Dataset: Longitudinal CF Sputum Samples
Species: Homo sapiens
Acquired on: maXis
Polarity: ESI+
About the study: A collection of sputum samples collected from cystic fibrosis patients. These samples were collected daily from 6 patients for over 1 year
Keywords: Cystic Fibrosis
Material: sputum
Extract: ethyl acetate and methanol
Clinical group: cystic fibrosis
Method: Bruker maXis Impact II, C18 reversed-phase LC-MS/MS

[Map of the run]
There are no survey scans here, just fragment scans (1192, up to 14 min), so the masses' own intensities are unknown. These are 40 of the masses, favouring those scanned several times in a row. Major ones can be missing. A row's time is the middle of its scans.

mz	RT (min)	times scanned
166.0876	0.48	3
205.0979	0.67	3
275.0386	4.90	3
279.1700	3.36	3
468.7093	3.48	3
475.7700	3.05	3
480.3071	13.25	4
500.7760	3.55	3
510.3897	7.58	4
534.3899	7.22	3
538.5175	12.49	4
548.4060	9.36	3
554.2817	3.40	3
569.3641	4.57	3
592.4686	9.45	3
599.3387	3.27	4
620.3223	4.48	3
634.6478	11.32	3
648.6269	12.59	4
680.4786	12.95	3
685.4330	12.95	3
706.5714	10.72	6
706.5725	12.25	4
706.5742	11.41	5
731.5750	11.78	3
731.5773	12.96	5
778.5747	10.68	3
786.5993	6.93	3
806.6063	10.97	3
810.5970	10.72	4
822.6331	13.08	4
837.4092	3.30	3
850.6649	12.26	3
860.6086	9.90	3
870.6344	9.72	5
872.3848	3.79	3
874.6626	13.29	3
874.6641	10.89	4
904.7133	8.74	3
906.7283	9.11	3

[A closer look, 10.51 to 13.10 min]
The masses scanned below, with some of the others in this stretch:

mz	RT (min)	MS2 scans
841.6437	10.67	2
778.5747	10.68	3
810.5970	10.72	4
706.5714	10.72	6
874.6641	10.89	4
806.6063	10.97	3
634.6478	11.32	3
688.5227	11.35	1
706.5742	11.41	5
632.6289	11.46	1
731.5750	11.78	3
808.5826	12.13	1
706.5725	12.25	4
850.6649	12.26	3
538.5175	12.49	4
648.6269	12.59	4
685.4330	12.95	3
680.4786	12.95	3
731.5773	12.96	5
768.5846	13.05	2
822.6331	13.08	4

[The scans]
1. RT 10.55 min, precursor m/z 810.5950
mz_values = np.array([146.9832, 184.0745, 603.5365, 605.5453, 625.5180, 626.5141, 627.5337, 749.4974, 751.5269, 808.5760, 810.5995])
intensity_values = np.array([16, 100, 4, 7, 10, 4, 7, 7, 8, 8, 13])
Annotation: Likely formula C46H84NO8P ([M+H]+, ion C46H85NO8P+). (p = 0.95).
Peak assignments:
810.5995 C46H85NO8P+ (precursor)
751.5269 C43H76O8P+
627.5337 C41H71O4+
626.5141 C40H68NO4+
605.5453 C39H73O4+
603.5365 C39H71O4+
146.9832 C4H4O4P+

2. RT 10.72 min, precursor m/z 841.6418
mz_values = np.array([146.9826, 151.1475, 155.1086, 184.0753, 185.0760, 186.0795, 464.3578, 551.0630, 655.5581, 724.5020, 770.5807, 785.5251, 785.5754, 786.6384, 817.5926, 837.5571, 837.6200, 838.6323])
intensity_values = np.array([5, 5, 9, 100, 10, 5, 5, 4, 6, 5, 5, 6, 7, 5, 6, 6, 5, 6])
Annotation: Likely formula C47H86NO8P ([M+NH4]+, ion C47H90N2O8P+). (p = 0.81). Likely class: Glycerophospholipids.
Peak assignments:
786.6384 C45H89NO7P+
785.5754 C43H82N2O8P+
770.5807 C47H81NO5P+
184.0753 C12H10NO+
151.1475 C11H19+

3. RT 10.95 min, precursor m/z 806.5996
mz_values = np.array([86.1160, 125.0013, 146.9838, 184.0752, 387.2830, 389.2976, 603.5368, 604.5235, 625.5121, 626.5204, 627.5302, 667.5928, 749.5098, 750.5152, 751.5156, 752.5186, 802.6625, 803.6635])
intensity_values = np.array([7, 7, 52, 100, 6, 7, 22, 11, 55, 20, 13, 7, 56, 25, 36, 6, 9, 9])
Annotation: Ion formula probably C47H85NO7P+.
Peak assignments:
627.5302 C41H71O4+
184.0752 C12H10NO+
146.9838 C4H4O4P+

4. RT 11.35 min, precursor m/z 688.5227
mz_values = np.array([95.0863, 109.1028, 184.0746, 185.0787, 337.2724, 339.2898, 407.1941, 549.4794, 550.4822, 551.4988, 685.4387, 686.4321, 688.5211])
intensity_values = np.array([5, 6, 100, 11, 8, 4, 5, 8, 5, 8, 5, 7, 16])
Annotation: A weak lead: PC O-30:2, C38H74NO7P, [M+H]+. (p = 0.58).
Peak assignments:
688.5211 C38H75NO7P+ (precursor)
551.4988 C35H67O4+
550.4822 C34H64NO4+
339.2898 C21H39O3+
337.2724 C21H37O3+
95.0863 C7H11+

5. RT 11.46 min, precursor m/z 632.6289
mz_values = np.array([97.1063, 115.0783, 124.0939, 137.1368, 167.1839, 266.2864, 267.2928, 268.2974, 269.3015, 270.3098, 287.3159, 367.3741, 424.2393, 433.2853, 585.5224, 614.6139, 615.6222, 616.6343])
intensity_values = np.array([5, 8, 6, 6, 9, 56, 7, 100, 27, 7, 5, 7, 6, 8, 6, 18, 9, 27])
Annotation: Ion formula probably C42H82NO2+. This scan alone may not settle the call.

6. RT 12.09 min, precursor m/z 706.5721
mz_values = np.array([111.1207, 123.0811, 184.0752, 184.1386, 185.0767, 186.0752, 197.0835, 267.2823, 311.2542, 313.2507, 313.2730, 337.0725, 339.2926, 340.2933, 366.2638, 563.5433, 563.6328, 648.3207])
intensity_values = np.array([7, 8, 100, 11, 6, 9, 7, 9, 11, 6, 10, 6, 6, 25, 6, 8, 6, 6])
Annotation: A weak lead: PC O-31:0, C39H80NO7P, [M+H]+. (p = 0.58).
Peak assignments:
366.2638 C21H36NO4+
313.2730 C19H37O3+
313.2507 C22H33O+
186.0752 C8H12NO4+
184.0752 C12H10NO+
123.0811 C8H11O+

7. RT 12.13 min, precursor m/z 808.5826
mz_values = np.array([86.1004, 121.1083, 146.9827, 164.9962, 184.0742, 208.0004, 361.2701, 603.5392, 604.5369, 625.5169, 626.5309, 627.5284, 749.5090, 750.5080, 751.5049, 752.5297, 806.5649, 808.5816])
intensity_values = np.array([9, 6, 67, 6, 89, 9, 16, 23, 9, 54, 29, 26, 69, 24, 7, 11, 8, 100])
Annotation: Likely the lipid PC 38:5 (C46H82NO8P, [M+H]+). (p = 0.88).
Peak assignments:
808.5816 C46H83NO8P+ (precursor)
752.5297 C43H77O8P+•
750.5080 C42H73NO8P+
749.5090 C43H74O8P+
208.0004 C5H7NO6P+

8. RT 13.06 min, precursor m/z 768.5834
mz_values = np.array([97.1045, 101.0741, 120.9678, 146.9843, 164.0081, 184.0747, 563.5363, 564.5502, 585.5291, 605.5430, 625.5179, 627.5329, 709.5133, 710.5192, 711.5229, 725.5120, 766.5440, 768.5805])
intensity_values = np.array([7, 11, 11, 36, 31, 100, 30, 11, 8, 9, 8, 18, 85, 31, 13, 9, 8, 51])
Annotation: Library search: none. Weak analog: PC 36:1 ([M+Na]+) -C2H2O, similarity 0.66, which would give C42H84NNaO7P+. No formula scored well. Losses from the precursor: C3H9N to 709.5133.

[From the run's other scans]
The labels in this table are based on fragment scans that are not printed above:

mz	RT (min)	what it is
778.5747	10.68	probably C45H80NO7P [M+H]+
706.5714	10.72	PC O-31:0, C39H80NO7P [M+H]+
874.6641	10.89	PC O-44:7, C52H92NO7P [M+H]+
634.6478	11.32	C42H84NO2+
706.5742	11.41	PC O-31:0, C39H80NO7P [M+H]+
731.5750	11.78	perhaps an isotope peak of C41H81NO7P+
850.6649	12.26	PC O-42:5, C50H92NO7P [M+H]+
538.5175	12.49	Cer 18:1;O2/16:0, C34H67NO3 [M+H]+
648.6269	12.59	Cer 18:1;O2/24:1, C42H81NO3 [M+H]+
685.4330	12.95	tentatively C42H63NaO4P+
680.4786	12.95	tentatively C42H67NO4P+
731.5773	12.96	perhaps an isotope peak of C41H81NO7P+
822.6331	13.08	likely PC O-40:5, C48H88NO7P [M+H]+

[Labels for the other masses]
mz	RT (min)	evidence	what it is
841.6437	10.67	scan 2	probably C47H86NO8P [M+NH4]+
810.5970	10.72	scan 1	probably C46H84NO8P [M+H]+
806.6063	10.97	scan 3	tentatively C47H85NO7P+
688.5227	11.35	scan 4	tentatively PC O-30:2, C38H74NO7P [M+H]+
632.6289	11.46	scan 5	tentatively C42H82NO2+
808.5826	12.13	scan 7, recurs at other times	likely PC 38:5, C46H82NO8P [M+H]+ (perhaps background, or a peak's tail)
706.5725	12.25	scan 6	tentatively PC O-31:0, C39H80NO7P [M+H]+
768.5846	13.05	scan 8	no label